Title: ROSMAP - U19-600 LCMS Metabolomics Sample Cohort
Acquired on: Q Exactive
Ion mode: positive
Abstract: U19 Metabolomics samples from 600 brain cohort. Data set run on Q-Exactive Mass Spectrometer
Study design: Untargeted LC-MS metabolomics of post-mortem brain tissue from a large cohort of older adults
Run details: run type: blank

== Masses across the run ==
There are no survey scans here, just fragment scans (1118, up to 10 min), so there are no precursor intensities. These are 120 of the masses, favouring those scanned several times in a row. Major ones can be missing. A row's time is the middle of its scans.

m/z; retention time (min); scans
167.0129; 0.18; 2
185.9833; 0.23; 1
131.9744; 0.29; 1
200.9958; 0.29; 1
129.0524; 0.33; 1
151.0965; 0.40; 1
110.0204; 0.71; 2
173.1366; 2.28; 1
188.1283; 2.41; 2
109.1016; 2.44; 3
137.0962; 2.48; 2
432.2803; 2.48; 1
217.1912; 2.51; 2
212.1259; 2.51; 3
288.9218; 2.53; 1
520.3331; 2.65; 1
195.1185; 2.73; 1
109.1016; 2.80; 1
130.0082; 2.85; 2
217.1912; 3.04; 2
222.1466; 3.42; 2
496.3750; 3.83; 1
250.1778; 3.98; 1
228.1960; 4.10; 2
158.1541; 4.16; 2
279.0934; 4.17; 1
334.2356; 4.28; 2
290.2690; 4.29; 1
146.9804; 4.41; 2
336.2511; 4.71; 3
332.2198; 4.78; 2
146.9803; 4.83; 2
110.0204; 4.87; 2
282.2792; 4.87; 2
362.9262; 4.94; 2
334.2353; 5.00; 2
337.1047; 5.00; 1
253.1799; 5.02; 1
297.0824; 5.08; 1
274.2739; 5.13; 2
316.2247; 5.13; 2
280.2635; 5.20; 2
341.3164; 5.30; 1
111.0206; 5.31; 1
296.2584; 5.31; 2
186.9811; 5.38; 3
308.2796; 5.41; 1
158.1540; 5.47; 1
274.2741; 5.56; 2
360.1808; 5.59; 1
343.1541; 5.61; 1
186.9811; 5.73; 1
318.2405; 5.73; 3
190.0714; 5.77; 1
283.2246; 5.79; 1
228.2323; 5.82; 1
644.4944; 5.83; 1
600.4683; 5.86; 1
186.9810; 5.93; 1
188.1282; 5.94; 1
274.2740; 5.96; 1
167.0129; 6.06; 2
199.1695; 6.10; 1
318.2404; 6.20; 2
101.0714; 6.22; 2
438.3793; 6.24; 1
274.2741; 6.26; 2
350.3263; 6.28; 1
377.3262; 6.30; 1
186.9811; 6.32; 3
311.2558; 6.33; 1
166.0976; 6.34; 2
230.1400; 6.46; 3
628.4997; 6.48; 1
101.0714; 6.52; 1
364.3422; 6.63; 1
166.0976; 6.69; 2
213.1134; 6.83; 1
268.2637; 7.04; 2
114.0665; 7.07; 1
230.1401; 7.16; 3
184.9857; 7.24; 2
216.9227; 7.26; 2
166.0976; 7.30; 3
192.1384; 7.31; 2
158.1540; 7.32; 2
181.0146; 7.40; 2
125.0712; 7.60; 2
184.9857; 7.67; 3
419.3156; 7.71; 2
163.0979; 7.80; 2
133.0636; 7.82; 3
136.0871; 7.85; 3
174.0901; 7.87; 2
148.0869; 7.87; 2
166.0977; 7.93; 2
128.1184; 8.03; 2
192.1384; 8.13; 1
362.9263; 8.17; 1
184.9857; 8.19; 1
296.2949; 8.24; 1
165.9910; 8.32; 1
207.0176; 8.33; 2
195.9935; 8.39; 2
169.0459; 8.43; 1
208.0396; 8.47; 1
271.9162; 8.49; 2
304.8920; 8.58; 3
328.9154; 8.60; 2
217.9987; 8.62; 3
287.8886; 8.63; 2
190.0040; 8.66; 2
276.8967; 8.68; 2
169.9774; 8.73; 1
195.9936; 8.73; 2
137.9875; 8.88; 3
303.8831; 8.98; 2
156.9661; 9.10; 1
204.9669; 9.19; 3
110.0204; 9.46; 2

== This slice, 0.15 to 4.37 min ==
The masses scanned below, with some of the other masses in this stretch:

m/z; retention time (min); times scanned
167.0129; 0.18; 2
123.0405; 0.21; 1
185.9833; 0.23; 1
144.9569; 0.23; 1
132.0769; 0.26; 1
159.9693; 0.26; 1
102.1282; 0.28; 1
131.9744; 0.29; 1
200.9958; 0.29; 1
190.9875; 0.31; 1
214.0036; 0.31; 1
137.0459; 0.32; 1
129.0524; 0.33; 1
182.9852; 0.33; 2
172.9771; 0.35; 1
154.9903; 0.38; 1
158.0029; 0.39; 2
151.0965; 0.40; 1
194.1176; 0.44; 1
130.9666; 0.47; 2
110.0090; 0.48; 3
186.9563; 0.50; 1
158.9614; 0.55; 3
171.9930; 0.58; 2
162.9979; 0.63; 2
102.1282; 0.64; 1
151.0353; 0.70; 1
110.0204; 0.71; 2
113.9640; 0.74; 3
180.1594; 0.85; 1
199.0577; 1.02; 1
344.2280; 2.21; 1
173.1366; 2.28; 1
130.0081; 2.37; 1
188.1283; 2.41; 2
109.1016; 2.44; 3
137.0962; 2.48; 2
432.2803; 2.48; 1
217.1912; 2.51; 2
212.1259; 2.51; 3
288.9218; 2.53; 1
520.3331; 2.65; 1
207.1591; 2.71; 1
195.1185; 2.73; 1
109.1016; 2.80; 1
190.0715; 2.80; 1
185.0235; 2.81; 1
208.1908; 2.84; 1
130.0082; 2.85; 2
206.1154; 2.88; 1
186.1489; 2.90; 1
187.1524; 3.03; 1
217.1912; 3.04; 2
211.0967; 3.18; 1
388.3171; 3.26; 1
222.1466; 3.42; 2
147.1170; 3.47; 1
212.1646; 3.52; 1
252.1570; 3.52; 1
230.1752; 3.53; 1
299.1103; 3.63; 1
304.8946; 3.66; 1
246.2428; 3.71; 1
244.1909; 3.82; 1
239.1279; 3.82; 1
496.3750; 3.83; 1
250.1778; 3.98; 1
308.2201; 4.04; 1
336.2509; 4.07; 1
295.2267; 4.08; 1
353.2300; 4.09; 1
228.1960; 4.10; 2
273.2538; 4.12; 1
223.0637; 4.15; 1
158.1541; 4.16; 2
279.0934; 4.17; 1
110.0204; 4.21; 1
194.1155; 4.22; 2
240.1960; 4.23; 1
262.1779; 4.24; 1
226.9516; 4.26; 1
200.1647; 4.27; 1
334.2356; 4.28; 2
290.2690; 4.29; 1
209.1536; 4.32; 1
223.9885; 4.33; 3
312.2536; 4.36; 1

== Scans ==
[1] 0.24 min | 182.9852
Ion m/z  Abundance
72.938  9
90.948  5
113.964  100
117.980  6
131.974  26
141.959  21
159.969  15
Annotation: Reads as inorganic or metal-containing ion.

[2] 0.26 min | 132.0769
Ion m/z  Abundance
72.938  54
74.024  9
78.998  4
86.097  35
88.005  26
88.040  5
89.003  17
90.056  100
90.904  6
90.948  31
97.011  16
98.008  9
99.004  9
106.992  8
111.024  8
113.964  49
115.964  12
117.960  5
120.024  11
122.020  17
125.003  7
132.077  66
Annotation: [M+H]+ of C4H9N3O2; best candidate, uncertain: Creatine, CN(CC(=O)O)C(=N)N. Much of the strong signal is not assigned to this ion.

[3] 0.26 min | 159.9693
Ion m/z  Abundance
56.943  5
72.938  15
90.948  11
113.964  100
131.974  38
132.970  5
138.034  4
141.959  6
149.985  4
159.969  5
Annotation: Reads as inorganic or metal-containing ion.

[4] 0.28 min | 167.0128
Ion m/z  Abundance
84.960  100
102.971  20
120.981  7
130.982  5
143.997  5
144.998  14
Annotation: Reads as inorganic or metal-containing ion.

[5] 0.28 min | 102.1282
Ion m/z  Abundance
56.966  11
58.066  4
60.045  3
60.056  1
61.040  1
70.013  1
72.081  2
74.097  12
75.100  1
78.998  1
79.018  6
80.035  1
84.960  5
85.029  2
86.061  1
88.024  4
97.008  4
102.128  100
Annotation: [M+H]+ of C6H15N; best candidate, uncertain: Triethylamine, CCN(CC)CC.

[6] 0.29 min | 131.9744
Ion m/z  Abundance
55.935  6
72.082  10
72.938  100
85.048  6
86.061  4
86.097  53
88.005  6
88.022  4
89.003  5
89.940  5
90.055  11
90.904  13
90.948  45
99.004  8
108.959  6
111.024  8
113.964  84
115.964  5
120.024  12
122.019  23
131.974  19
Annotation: Probably not a sample metabolite as such: iron adduct ion, FeC2H6NO2+.

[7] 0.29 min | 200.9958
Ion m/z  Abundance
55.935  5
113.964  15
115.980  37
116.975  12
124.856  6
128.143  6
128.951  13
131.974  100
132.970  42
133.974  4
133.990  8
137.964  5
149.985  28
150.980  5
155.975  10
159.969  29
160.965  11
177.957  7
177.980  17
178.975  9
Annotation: Reads as inorganic or metal-containing ion.

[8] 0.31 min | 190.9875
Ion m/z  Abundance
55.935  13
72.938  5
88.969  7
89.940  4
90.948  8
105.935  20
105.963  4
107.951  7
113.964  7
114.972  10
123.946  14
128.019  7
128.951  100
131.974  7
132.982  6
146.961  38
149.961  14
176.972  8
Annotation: Reads as inorganic or metal-containing ion.

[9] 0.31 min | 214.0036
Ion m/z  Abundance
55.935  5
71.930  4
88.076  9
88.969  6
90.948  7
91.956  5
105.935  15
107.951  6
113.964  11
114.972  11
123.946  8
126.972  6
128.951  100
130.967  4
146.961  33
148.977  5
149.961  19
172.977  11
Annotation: Reads as inorganic or metal-containing ion.

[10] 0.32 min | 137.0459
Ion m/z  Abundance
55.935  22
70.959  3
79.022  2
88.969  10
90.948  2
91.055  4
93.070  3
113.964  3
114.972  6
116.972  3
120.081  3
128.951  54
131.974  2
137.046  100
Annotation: The ion is C5H5N4O+. This scan alone may not settle the call.

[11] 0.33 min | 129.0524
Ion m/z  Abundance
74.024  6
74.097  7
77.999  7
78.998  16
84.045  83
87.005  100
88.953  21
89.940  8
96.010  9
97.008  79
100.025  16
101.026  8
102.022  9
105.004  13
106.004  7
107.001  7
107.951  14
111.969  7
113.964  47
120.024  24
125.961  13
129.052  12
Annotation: The ion is C4H10NaO3+. Another ion of the same compound would help confirm this. Much of the strong signal is not assigned to this ion.

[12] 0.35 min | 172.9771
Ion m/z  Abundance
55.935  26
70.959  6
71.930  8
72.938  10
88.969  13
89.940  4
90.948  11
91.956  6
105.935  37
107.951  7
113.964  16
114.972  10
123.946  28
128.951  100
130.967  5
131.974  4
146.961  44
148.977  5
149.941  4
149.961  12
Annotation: Reads as inorganic or metal-containing ion.

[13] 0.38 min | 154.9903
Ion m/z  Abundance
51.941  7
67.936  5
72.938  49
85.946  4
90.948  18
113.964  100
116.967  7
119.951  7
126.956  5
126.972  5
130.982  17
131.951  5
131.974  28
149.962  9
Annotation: Reads as inorganic or metal-containing ion.

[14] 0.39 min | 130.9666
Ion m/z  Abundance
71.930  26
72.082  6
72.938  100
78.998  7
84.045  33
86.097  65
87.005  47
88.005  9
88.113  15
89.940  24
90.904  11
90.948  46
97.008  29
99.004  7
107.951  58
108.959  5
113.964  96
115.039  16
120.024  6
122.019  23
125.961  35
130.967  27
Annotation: Probably not a sample metabolite as such: iron adduct ion, FeC2H5NO2+.

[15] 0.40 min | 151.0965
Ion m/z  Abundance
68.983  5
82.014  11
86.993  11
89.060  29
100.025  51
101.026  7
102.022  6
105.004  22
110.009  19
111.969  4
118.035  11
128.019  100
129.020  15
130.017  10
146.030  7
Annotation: The ion is C6H15O4+. Much of the strong signal is not assigned to this ion.

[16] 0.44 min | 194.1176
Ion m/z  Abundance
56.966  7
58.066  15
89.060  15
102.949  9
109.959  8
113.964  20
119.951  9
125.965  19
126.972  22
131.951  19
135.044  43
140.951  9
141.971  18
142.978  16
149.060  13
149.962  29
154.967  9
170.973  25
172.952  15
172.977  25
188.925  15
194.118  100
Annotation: The ion is C11H16NO2+. This scan alone may not settle the call. Much of the strong signal is not assigned to this ion.

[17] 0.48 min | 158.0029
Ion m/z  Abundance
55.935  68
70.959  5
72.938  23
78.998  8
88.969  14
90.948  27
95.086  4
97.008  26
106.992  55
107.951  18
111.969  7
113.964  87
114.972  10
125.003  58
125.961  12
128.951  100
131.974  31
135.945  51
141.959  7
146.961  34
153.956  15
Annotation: Reads as inorganic or metal-containing ion.

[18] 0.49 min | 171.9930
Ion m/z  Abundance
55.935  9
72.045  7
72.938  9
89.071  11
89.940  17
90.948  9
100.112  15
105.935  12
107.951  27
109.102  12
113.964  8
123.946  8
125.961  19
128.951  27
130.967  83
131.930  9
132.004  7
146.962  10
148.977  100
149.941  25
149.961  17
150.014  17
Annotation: Reads as inorganic or metal-containing ion.

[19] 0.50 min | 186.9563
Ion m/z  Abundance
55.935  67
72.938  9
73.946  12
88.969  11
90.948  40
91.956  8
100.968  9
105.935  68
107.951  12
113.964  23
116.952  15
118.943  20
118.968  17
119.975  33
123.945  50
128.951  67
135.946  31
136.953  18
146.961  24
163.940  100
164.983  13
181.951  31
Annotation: Reads as inorganic or metal-containing ion.

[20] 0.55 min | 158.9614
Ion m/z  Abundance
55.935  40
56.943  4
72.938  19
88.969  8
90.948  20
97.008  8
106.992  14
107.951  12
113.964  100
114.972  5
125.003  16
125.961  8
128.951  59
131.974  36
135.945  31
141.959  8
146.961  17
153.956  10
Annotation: Reads as salt cluster ion.

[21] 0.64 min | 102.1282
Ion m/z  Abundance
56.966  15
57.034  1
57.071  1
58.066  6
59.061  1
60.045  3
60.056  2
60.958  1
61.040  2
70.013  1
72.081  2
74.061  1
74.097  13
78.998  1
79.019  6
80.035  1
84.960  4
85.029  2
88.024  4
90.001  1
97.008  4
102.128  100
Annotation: Best ion formula, uncertain: C6H16N+.

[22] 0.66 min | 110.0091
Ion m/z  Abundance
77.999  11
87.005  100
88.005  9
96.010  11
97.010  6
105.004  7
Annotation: Probably not a sample metabolite as such: magnesium adduct ion, MgC3H4NO2+.

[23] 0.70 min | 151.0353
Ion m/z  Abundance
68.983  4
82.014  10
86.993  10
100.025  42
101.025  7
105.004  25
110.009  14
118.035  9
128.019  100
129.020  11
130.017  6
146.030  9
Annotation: Probably not a sample metabolite as such: magnesium adduct ion, MgC5H7N2O2+.

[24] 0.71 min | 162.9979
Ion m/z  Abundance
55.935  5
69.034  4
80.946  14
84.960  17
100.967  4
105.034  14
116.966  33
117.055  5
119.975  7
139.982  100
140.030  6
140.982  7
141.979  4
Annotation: Reads as inorganic or metal-containing ion.

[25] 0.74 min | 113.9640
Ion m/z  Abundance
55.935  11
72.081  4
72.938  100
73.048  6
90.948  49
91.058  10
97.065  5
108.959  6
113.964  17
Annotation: Probably not a sample metabolite as such: iron adduct ion, FeC2H4NO+.

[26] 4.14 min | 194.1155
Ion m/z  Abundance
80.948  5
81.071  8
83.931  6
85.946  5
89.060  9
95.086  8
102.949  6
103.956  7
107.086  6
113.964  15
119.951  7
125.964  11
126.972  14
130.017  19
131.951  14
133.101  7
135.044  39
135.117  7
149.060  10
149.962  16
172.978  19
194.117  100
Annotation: Reads as inorganic or metal-containing ion. This scan alone may not settle the call.

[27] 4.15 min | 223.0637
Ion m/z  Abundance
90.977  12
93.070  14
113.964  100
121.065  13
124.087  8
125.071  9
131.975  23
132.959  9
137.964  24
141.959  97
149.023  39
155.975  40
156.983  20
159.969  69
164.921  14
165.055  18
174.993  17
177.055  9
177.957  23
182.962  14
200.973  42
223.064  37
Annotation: Reads as inorganic or metal-containing ion.

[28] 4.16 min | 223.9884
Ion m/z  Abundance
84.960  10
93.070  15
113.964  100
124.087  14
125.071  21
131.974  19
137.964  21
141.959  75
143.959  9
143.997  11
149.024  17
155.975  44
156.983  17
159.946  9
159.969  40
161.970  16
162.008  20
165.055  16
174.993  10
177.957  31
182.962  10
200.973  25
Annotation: Reads as inorganic or metal-containing ion.

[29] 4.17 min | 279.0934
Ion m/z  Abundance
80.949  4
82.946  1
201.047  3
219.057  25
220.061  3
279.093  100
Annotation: Best ion formula, uncertain: C18H16OP+.

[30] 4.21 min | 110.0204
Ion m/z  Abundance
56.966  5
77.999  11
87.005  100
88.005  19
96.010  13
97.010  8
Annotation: Reads as inorganic or metal-containing ion. This scan alone may not settle the call.

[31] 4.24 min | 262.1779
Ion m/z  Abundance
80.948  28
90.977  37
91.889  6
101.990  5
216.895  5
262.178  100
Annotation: Reads as inorganic or metal-containing ion. This scan alone may not settle the call.

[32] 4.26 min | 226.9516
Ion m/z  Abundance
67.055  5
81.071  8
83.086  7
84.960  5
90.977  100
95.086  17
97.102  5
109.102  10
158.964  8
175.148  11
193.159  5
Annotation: Reads as salt cluster ion.

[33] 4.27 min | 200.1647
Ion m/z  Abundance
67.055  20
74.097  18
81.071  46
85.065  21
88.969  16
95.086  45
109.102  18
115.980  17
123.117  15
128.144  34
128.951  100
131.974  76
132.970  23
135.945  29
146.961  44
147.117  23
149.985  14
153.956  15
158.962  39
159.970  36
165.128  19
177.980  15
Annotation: Best ion formula, uncertain: C11H22NO2+. This scan alone may not settle the call. Much of the strong signal is not assigned to this ion.

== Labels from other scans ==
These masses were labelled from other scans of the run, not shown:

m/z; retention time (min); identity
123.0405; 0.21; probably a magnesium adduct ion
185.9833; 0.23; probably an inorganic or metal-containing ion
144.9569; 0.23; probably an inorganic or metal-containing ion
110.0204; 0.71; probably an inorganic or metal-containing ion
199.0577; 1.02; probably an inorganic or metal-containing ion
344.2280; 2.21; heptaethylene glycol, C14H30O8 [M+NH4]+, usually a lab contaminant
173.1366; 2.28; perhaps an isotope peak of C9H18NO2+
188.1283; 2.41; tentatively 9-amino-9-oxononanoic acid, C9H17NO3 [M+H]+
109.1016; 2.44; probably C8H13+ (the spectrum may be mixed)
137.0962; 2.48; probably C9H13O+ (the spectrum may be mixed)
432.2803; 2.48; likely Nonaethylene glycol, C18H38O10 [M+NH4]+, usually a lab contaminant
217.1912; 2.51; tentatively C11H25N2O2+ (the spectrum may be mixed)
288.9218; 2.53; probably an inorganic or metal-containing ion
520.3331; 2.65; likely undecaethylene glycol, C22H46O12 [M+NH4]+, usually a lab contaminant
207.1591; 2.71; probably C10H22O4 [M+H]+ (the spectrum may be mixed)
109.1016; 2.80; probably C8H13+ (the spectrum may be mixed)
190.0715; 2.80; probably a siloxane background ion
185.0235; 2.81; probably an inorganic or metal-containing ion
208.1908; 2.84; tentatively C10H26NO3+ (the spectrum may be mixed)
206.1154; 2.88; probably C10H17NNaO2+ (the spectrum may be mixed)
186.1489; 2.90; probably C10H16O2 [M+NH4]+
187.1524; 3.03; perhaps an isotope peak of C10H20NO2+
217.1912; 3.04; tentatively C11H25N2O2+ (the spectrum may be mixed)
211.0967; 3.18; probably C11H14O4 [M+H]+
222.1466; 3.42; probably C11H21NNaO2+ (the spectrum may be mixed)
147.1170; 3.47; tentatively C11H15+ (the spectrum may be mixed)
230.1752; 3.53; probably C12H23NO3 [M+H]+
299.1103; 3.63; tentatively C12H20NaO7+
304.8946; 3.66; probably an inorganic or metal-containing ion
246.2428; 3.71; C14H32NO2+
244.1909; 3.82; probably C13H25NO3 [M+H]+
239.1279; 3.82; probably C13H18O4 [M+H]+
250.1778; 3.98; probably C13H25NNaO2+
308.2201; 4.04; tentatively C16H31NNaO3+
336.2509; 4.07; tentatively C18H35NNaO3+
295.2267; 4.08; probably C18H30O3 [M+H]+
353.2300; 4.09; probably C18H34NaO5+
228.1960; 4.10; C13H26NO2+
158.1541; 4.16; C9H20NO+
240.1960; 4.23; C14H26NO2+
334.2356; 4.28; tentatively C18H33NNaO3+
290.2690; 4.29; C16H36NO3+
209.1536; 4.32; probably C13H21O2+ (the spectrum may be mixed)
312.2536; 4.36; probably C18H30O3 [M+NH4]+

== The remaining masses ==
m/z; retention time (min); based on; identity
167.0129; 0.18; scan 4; probably an inorganic or metal-containing ion
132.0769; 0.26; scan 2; tentatively Creatine, C4H9N3O2 [M+H]+ (the spectrum may be mixed)
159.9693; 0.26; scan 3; probably an inorganic or metal-containing ion
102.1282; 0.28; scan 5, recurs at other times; tentatively Triethylamine, C6H15N [M+H]+, usually a lab contaminant (perhaps background, or a peak's tail)
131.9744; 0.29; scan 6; probably an iron adduct ion
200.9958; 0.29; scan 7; probably an inorganic or metal-containing ion
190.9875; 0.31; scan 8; probably an inorganic or metal-containing ion
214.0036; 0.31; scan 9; probably an inorganic or metal-containing ion
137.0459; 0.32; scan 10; probably C5H5N4O+
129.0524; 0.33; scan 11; probably C4H10NaO3+ (the spectrum may be mixed)
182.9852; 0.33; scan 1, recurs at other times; probably an inorganic or metal-containing ion (perhaps background, or a peak's tail)
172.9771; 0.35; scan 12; probably an inorganic or metal-containing ion
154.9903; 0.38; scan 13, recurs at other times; probably an inorganic or metal-containing ion (perhaps background, or a peak's tail)
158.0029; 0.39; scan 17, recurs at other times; probably an inorganic or metal-containing ion (perhaps background, or a peak's tail)
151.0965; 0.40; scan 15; probably C6H15O4+ (the spectrum may be mixed)
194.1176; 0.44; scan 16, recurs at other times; probably C11H16NO2+ (the spectrum may be mixed) (perhaps background, or a peak's tail)
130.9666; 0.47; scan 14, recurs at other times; probably an iron adduct ion (perhaps background, or a peak's tail)
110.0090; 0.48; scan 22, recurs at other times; probably a magnesium adduct ion (perhaps background, or a peak's tail)
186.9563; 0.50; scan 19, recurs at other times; probably an inorganic or metal-containing ion (perhaps background, or a peak's tail)
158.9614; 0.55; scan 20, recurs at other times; probably a salt cluster ion (perhaps background, or a peak's tail)
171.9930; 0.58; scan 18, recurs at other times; probably an inorganic or metal-containing ion (perhaps background, or a peak's tail)
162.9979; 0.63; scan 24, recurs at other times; probably an inorganic or metal-containing ion (perhaps background, or a peak's tail)
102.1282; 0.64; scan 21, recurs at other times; tentatively C6H16N+ (perhaps background, or a peak's tail)
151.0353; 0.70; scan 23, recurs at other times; probably a magnesium adduct ion (perhaps background, or a peak's tail)
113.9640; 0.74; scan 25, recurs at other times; probably an iron adduct ion (perhaps background, or a peak's tail)
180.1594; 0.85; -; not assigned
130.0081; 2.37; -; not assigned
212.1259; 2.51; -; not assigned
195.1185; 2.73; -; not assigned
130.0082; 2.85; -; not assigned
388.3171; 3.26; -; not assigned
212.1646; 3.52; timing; probably [M+H-H2O]+ of the molecule that gives 230.1752 (C12H23NO3)
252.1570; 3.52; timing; probably [M+Na]+ of the molecule that gives 230.1752 (C12H23NO3)
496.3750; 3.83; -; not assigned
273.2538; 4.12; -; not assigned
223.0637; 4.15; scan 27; probably an inorganic or metal-containing ion
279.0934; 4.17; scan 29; tentatively C18H16OP+
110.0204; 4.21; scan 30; probably an inorganic or metal-containing ion
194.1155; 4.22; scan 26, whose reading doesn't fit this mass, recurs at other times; not assigned (perhaps background, or a peak's tail)
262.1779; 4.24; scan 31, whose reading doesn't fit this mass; not assigned
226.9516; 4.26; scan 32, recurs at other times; probably a salt cluster ion (perhaps background, or a peak's tail)
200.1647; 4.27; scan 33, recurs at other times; tentatively C11H22NO2+ (the spectrum may be mixed) (perhaps background, or a peak's tail)
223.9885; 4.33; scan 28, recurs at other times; probably an inorganic or metal-containing ion (perhaps background, or a peak's tail)

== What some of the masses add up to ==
- At 3.53 min, 3 masses probably come from one molecule, C12H23NO3: 230.1752 [M+H]+, 252.1570 [M+Na]+ and 212.1646 [M+H-H2O]+.